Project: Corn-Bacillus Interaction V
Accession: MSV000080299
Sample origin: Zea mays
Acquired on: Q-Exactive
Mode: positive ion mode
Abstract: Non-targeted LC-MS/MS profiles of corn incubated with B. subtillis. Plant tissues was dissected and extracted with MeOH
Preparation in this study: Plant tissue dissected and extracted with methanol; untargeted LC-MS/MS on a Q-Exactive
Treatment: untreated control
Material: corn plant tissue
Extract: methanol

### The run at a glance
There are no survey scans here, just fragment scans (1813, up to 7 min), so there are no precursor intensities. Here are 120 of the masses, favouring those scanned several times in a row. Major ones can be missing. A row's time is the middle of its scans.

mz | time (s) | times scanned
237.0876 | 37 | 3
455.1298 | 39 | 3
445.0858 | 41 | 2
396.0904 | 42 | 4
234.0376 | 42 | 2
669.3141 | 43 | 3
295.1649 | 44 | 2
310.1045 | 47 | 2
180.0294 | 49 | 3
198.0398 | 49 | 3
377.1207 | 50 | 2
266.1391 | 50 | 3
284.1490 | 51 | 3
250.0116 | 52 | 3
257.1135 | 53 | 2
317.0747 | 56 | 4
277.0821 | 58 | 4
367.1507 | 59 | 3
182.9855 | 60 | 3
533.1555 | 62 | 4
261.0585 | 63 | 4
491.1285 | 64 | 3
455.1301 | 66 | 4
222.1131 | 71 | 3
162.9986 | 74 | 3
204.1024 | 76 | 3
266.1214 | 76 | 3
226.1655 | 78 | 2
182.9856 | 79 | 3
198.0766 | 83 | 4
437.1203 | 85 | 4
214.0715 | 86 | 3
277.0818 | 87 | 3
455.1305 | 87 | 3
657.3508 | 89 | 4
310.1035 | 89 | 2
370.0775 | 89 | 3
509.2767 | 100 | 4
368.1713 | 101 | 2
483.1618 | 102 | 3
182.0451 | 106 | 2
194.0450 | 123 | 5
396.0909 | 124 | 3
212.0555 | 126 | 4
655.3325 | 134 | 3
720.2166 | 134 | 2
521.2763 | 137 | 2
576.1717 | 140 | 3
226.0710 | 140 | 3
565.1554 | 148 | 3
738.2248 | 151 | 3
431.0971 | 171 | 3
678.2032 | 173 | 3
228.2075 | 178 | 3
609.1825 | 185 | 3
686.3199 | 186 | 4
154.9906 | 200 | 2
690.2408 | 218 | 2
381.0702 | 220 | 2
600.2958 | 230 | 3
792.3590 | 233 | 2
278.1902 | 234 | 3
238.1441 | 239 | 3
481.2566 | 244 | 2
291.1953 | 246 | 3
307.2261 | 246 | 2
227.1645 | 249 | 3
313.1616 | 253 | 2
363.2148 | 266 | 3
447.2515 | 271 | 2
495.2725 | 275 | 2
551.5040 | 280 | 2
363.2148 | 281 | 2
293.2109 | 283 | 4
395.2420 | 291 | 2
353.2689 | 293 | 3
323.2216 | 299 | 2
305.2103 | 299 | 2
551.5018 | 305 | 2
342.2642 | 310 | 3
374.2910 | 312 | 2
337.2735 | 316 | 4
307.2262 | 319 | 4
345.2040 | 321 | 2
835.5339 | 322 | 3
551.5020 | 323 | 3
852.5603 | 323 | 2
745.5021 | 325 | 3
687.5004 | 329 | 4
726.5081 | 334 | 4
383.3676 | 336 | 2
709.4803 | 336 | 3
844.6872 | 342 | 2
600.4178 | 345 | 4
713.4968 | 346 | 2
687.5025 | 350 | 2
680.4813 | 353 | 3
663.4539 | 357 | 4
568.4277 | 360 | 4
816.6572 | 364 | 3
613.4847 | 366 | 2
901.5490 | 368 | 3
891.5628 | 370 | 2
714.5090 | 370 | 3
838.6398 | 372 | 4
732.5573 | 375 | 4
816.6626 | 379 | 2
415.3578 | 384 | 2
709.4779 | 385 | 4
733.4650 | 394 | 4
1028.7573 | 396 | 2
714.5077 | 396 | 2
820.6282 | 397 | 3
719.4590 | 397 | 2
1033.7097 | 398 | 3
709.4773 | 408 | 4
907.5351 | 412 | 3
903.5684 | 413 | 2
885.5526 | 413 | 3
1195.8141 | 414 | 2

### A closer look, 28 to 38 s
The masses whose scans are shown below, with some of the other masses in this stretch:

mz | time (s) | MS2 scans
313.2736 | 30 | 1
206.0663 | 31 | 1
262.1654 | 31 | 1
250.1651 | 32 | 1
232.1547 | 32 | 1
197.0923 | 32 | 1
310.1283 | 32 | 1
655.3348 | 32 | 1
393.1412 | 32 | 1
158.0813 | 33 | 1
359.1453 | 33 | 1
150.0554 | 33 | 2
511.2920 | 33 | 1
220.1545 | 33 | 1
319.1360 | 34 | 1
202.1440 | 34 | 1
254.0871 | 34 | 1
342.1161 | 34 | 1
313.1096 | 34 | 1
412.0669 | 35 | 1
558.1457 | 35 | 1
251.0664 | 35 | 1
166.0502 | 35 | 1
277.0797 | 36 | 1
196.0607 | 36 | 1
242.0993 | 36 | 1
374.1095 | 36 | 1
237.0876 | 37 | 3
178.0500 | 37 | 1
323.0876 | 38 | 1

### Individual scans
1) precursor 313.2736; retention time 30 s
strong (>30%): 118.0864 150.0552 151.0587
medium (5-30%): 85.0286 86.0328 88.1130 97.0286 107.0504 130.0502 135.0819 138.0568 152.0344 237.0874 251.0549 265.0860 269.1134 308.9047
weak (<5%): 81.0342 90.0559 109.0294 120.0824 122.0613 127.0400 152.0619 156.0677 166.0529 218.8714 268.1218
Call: Fragments with one fitting formula: 97.0286 C5H5O2+, 88.1130 C5H14N+, 85.0286 C4H5O2+.

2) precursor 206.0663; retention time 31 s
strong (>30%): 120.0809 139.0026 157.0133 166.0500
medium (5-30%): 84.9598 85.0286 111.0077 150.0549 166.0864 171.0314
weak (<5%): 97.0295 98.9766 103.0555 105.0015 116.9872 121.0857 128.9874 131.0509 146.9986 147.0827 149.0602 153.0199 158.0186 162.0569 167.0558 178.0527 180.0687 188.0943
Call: The ion is C7H12NO6+. Another ion of the same compound would help confirm this. Some main peaks are unassigned, so the spectrum may be mixed.

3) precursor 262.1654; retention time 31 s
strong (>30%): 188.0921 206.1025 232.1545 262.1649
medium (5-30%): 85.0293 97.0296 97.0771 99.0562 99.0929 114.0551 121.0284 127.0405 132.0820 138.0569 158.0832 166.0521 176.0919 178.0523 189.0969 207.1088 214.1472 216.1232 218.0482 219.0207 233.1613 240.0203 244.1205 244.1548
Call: Ion formula probably C12H24NO5+. The call may need more than this one scan. Estimated probability 0.69.
Annotated peaks: 85.0293 = C4H5O2+; 121.0284 = C7H5O2+; 176.0919 = C7H14NO4+; 188.0921 = C8H14NO4+; 206.1025 = C8H16NO5+; 216.1232 = C10H18NO4+; 232.1545 = C11H22NO4+; 244.1548 = C12H22NO4+; 262.1649 = C12H24NO5+ precursor

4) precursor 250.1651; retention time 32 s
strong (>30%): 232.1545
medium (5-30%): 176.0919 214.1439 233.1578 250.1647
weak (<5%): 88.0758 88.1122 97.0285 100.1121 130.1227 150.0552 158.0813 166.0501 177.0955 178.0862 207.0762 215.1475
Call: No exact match. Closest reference: *NC(C=O)C(O)C(O)C(O)CO with * = one 10:1 alkyl chain ([M+H]+ 318.2275), shifted by -68.0626 (-C5H8). 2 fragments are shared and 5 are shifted. Likely C11H23NO5, observed as [M+H]+. Treat the relationship as a lead only.
Annotated peaks: 88.1122 = C5H14N+; 100.1121 = C6H14N+; 130.1227 = C7H16NO+; 176.0919 = C7H14NO4+; 214.1439 = C11H20NO3+; 232.1545 = C11H22NO4+; 250.1647 = C11H24NO5+ precursor

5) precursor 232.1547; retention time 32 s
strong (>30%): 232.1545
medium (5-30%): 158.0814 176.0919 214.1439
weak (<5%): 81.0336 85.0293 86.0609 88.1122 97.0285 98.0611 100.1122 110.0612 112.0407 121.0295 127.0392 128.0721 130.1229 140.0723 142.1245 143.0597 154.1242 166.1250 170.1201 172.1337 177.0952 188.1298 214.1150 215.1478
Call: Elutes with scan 4, and the two masses fit one molecule, C11H23NO5, as [M+H]+ there and [M+H-H2O]+ here. That would make the ion C11H22NO4+.
Annotated peaks: 81.0336 = C5H5O+; 85.0293 = C4H5O2+; 88.1122 = C5H14N+; 97.0285 = C5H5O2+; 100.1122 = C6H14N+; 127.0392 = C6H7O3+; 130.1229 = C7H16NO+; 158.0814 = C7H12NO3+; 172.1337 = C9H18NO2+; 176.0919 = C7H14NO4+; 214.1439 = C11H20NO3+; 232.1545 = C11H22NO4+ precursor

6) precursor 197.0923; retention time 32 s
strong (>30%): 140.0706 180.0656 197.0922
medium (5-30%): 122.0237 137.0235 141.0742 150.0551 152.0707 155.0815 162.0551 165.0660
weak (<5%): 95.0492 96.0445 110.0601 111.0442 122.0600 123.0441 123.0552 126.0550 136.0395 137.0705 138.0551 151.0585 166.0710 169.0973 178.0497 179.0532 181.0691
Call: The ion is C9H13N2O3+. Estimated probability 0.99.
Annotated peaks: 122.0237 = C6H4NO2+; 137.0235 = C7H5O3+; 140.0706 = C7H10NO2+; 150.0551 = C8H8NO2+; 152.0707 = C8H10NO2+; 155.0815 = C7H11N2O2+; 162.0551 = C9H8NO2+; 165.0660 = C8H9N2O2+; 180.0656 = C9H10NO3+; 197.0922 = C9H13N2O3+ precursor

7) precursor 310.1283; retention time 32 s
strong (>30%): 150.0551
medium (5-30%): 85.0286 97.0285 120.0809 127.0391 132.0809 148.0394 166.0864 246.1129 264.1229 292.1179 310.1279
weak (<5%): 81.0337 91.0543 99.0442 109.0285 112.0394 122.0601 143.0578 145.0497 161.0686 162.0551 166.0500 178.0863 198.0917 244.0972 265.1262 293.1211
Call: Ion formula probably C15H20NO6+. Estimated probability 0.79.
Annotated peaks: 85.0286 = C4H5O2+; 97.0285 = C5H5O2+; 120.0809 = C8H10N+; 127.0391 = C6H7O3+; 132.0809 = C9H10N+; 148.0394 = C8H6NO2+; 150.0551 = C8H8NO2+; 166.0864 = C9H12NO2+; 178.0863 = C10H12NO2+; 246.1129 = C14H16NO3+; 264.1229 = C14H18NO4+; 292.1179 = C15H18NO5+; 310.1279 = C15H20NO6+ precursor

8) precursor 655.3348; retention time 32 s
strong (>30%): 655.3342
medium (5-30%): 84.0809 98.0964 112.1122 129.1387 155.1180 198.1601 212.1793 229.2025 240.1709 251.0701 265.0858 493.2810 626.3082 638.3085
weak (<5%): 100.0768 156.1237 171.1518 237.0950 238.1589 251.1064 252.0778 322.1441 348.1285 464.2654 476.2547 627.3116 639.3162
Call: C34H47N4O9+; most likely C34H46N4O9 as [M+H]+. No structure assigned. Estimated probability 0.94.
Annotated peaks: 84.0809 = C5H10N+; 98.0964 = C6H12N+; 112.1122 = C7H14N+; 129.1387 = C7H17N2+; 155.1180 = C8H15N2O+; 198.1601 = C10H20N3O+; 229.2025 = C11H25N4O+; 238.1589 = C17H20N+; 240.1709 = C12H22N3O2+; 251.0701 = C16H11O3+; 251.1064 = C17H15O2+; 252.0778 = C14H10N3O2+; 265.0858 = C17H13O3+; 322.1441 = C20H20NO3+; 348.1285 = C14H22NO9+; 464.2654 = C25H38NO7+; 476.2547 = C28H34N3O4+; 493.2810 = C28H37N4O4+; 626.3082 = C33H44N3O9+; 638.3085 = C34H44N3O9+; 639.3162 = C34H45N3O9+•; 655.3342 = C34H47N4O9+ precursor

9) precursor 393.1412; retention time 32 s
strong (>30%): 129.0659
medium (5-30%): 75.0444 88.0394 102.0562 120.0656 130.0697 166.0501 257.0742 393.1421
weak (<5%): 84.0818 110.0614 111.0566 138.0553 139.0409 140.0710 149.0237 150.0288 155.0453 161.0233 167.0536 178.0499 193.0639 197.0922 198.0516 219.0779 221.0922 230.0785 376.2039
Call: Fragments with one fitting formula: 129.0659 C5H9N2O2+, 120.0656 C4H10NO3+, 88.0394 C3H6NO2+, 75.0444 C3H7O2+. Formula candidates: C20H20F3N2O3+ 0.20; C17H21N4O7+ 0.13.

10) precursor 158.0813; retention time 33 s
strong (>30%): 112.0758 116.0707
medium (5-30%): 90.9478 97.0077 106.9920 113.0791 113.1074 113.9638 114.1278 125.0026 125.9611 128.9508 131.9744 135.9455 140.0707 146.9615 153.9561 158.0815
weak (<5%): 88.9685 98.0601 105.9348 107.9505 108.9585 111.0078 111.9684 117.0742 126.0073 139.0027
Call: Tentatively N-acetylproline, CC(=O)N1CCCC1C(=O)O or a related isomer (C7H11NO3, [M+H]+). Estimated probability 0.52.
Annotated peaks: 112.0758 = C6H10NO+; 116.0707 = C5H10NO2+; 140.0707 = C7H10NO2+; 158.0815 = C7H12NO3+ precursor
Structure candidates for C7H11NO3 [M+H]+, most likely first: N-acetylproline, CC(=O)N1CCCC1C(=O)O: 0.24; not listed: 0.76

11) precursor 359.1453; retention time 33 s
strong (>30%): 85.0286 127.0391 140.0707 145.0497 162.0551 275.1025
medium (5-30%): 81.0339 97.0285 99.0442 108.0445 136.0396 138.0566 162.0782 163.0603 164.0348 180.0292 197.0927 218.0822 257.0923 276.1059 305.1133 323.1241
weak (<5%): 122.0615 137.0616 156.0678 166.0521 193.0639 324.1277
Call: Precursor loses 2 H2O to 323.1241, 3 H2O to 305.1133, C6H10O5 to 197.0927. Formula candidates: C15H23N2O8+ 0.54. If C15H23N2O8+: assigned product ions: 323.1241 C15H19N2O6+, 305.1133 C15H17N2O5+, 275.1025 C14H15N2O4+, 257.0923 C14H13N2O3+, 218.0822 C12H12NO3+, 197.0927 C9H13N2O3+, 180.0292 C8H6NO4+, 164.0348 C8H6NO3+, 162.0551 C9H8NO2+, 145.0497 C6H9O4+, 140.0707 C7H10NO2+, 136.0396 C7H6NO2+, 127.0391 C6H7O3+, 108.0445 C6H6NO+, 99.0442 C5H7O2+, 97.0285 C5H5O2+, 85.0286 C4H5O2+, 81.0339 C5H5O+.

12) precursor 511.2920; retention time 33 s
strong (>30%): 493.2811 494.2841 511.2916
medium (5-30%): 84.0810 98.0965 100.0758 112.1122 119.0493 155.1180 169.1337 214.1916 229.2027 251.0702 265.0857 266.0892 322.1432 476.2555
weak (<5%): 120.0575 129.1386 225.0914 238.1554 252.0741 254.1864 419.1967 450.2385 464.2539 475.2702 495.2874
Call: C28H39N4O5+; most likely C28H38N4O5 as [M+H]+. No structure assigned. Estimated probability 0.94.
Annotated peaks: 84.0810 = C5H10N+; 98.0965 = C6H12N+; 100.0758 = C5H10NO+; 112.1122 = C7H14N+; 119.0493 = C8H7O+; 129.1386 = C7H17N2+; 155.1180 = C8H15N2O+; 169.1337 = C9H17N2O+; 214.1916 = C11H24N3O+; 229.2027 = C11H25N4O+; 251.0702 = C16H11O3+; 265.0857 = C17H13O3+; 322.1432 = C20H20NO3+; 464.2539 = C27H34N3O4+; 476.2555 = C28H34N3O4+; 493.2811 = C28H37N4O4+; 511.2916 = C28H39N4O5+ precursor

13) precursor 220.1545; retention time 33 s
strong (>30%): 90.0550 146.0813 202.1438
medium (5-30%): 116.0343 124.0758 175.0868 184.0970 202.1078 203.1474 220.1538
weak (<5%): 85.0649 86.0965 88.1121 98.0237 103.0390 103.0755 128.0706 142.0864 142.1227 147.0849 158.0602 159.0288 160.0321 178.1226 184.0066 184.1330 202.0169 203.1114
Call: C10H22NO4+; most likely C10H21NO4 as [M+H]+. No structure assigned. Estimated probability 0.96.
Annotated peaks: 90.0550 = C3H8NO2+; 116.0343 = C4H6NO3+; 124.0758 = C7H10NO+; 146.0813 = C6H12NO3+; 202.1438 = C10H20NO3+; 220.1538 = C10H22NO4+ precursor

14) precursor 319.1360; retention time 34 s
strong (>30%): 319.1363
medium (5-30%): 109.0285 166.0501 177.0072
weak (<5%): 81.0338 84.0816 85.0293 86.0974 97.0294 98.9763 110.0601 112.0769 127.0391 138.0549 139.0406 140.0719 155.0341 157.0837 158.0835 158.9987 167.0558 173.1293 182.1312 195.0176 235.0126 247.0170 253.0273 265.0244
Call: Precursor loses C6H10O5 to 157.0837. Fragments with one fitting formula: 127.0391 C6H7O3+, 109.0285 C6H5O2+, 86.0974 C5H12N+, 85.0293 C4H5O2+, 84.0816 C5H10N+, 81.0338 C5H5O+.

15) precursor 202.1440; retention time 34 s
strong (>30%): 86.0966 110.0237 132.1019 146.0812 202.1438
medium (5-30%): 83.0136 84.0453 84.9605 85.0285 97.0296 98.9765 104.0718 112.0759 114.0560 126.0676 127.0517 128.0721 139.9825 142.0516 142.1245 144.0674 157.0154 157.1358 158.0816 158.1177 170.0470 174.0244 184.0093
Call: C10H20NO3+; most likely C10H19NO3 as [M+H]+. No structure assigned. Estimated probability 0.80.
Annotated peaks: 83.0136 = C4H3O2+; 84.0453 = C4H6NO+; 85.0285 = C4H5O2+; 86.0966 = C5H12N+; 112.0759 = C6H10NO+; 114.0560 = C5H8NO2+; 132.1019 = C6H14NO2+; 146.0812 = C6H12NO3+; 158.0816 = C7H12NO3+; 158.1177 = C8H16NO2+; 202.1438 = C10H20NO3+ precursor

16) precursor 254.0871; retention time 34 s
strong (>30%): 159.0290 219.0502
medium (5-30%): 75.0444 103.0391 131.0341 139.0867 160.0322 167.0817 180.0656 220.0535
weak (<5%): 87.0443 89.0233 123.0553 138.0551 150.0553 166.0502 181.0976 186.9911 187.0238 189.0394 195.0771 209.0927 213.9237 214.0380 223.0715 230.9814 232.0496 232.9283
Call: C8H16NO8+; most likely C8H12O8 as [M+NH4]+. No structure assigned. Estimated probability 0.96.
Annotated peaks: 75.0444 = C3H7O2+; 103.0391 = C4H7O3+; 131.0341 = C5H7O4+; 159.0290 = C6H7O5+; 219.0502 = C8H11O7+
Structure candidates for C8H12O8 [M+NH4]+, most likely first: COC(=O)C(O)C(O)(C(=O)OC)C(=O)OC (in silico): 0.13; COC(=O)C(O)C(O)(CC(=O)O)C(=O)OC: 0.09; not listed: 0.78

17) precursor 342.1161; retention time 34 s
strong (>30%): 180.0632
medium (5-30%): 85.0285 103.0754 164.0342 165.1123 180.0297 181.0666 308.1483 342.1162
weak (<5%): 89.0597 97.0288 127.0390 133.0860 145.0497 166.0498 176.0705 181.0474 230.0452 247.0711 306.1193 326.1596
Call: C13H21NNaO8+; most likely C13H21NO8 as [M+Na]+. No structure assigned. Estimated probability 0.82.
Annotated peaks: 85.0285 = C4H5O2+; 103.0754 = C5H11O2+; 164.0342 = C8H6NO3+; 165.1123 = C7H17O4+; 180.0297 = C8H6NO4+; 180.0632 = C7H11NNaO3+; 342.1162 = C13H21NNaO8+ precursor

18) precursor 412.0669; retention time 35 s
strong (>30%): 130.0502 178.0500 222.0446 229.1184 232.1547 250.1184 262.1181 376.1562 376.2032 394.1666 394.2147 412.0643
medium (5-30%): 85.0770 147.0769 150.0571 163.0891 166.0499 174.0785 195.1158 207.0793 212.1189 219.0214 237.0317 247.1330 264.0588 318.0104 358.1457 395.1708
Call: Fragments with one fitting formula: 130.0502 C5H8NO3+, 85.0770 C4H9N2+.

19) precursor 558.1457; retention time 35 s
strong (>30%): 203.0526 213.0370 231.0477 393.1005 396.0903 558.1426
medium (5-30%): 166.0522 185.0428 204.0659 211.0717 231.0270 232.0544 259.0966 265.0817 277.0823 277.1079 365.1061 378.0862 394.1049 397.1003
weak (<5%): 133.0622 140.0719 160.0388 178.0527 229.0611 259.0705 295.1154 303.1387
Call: C21H29NNaO15+; most likely C21H29NO15 as [M+Na]+. No structure assigned. Estimated probability 0.75.
Annotated peaks: 185.0428 = C6H10NaO5+; 203.0526 = C6H12NaO6+; 204.0659 = C11H10NO3+; 213.0370 = C7H10NaO6+; 231.0270 = C10H8NaO5+; 231.0477 = C7H12NaO7+; 259.0966 = C15H15O4+; 277.1079 = C15H17O5+; 378.0862 = C10H20NO14+; 393.1005 = C13H22NaO12+; 396.0903 = C15H19NNaO10+; 558.1426 = C21H29NNaO15+ precursor

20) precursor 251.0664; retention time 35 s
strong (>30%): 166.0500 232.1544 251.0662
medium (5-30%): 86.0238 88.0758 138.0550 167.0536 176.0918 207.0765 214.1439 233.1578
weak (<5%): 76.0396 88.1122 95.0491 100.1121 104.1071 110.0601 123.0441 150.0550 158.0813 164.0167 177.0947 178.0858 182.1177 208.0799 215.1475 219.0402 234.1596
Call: Precursor loses CO2 to 207.0765. Fragments with one fitting formula: 86.0238 C3H4NO2+.

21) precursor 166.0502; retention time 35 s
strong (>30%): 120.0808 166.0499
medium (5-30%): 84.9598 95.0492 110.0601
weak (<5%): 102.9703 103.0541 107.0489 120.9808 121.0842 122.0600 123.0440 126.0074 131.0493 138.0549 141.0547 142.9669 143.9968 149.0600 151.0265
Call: Ion formula probably C8H8NO3+. A better scan would help confirm this.

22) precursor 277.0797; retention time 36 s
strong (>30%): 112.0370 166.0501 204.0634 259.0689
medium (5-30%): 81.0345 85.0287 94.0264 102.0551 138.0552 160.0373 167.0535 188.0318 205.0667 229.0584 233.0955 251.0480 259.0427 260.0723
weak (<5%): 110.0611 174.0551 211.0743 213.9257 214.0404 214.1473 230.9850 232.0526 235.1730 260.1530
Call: Precursor loses H2O to 259.0689. Fragments with one fitting formula: 138.0552 C7H8NO2+, 102.0551 C4H8NO2+, 85.0287 C4H5O2+, 81.0345 C5H5O+. Formula candidates: C6H18N2O8P+ 0.33; C11H12F3N2O3+ 0.12; C11H14N2NaO5+ 0.08.

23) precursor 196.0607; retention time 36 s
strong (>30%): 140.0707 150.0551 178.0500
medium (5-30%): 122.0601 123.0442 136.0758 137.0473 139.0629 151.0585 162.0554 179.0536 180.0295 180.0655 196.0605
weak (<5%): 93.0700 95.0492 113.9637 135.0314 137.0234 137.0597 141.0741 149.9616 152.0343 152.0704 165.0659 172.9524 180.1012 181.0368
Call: C9H10NO4+; most likely C9H9NO4 as [M+H]+. No structure assigned. Estimated probability 0.95.
Annotated peaks: 95.0492 = C6H7O+; 122.0601 = C7H8NO+; 123.0442 = C7H7O2+; 137.0597 = C8H9O2+; 140.0707 = C7H10NO2+; 150.0551 = C8H8NO2+; 152.0343 = C7H6NO3+; 178.0500 = C9H8NO3+; 180.0295 = C8H6NO4+; 196.0605 = C9H10NO4+ precursor
Structure candidates for C9H9NO4 [M+H]+, most likely first: 2-Hydroxy-7-methoxy-2H-1,4-benzoxazin-3(4H)-one, COc1ccc2c(c1)OC(O)C(=O)N2: 0.25; not listed: 0.75

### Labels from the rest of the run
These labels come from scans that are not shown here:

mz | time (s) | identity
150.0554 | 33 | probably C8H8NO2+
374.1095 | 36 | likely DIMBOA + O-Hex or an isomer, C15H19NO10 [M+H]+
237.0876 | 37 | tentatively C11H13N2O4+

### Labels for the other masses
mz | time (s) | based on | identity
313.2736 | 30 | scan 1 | not assigned
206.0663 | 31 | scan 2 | probably C7H12NO6+ (the spectrum may be mixed)
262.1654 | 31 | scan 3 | tentatively C12H24NO5+
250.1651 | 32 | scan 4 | probably C11H23NO5 [M+H]+
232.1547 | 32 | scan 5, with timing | probably [M+H-H2O]+ of the molecule that gives 250.1651 (C11H23NO5)
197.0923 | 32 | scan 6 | C9H13N2O3+
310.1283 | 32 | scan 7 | tentatively C15H20NO6+
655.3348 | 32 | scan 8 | probably C34H46N4O9 [M+H]+
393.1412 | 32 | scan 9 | not assigned
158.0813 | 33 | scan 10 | tentatively N-acetylproline or an isomer, C7H11NO3 [M+H]+
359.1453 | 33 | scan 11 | not assigned
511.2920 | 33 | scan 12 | probably C28H38N4O5 [M+H]+
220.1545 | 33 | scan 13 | probably C10H21NO4 [M+H]+
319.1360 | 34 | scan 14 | not assigned
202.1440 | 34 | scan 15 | probably C10H19NO3 [M+H]+
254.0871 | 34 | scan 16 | probably C8H12O8 [M+NH4]+
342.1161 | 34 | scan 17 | probably C13H21NO8 [M+Na]+
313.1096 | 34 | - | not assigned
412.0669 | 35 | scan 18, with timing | probably [M+K]+ of the molecule that gives 374.1095 (likely DIMBOA + O-Hex or an isomer)
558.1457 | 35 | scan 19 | probably C21H29NO15 [M+Na]+
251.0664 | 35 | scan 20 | not assigned
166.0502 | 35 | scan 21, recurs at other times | tentatively C8H8NO3+ (perhaps background, or a peak's tail)
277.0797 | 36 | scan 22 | not assigned
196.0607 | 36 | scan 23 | probably C9H9NO4 [M+H]+
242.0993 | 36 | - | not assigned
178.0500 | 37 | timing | probably [M+H-H2O]+ of the molecule that gives 196.0607 (C9H9NO4)
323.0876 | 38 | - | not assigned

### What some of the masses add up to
- At 32 s, 2 masses probably come from one molecule, C11H23NO5: 250.1651 [M+H]+ and 232.1547 [M+H-H2O]+.
- At 36 s, 2 masses probably come from one molecule, C9H9NO4: 196.0607 [M+H]+ and 178.0500 [M+H-H2O]+.
- At 36 s, 2 masses probably come from one molecule, likely DIMBOA + O-Hex or an isomer (C15H19NO10): 374.1095 [M+H]+ and 412.0669 [M+K]+.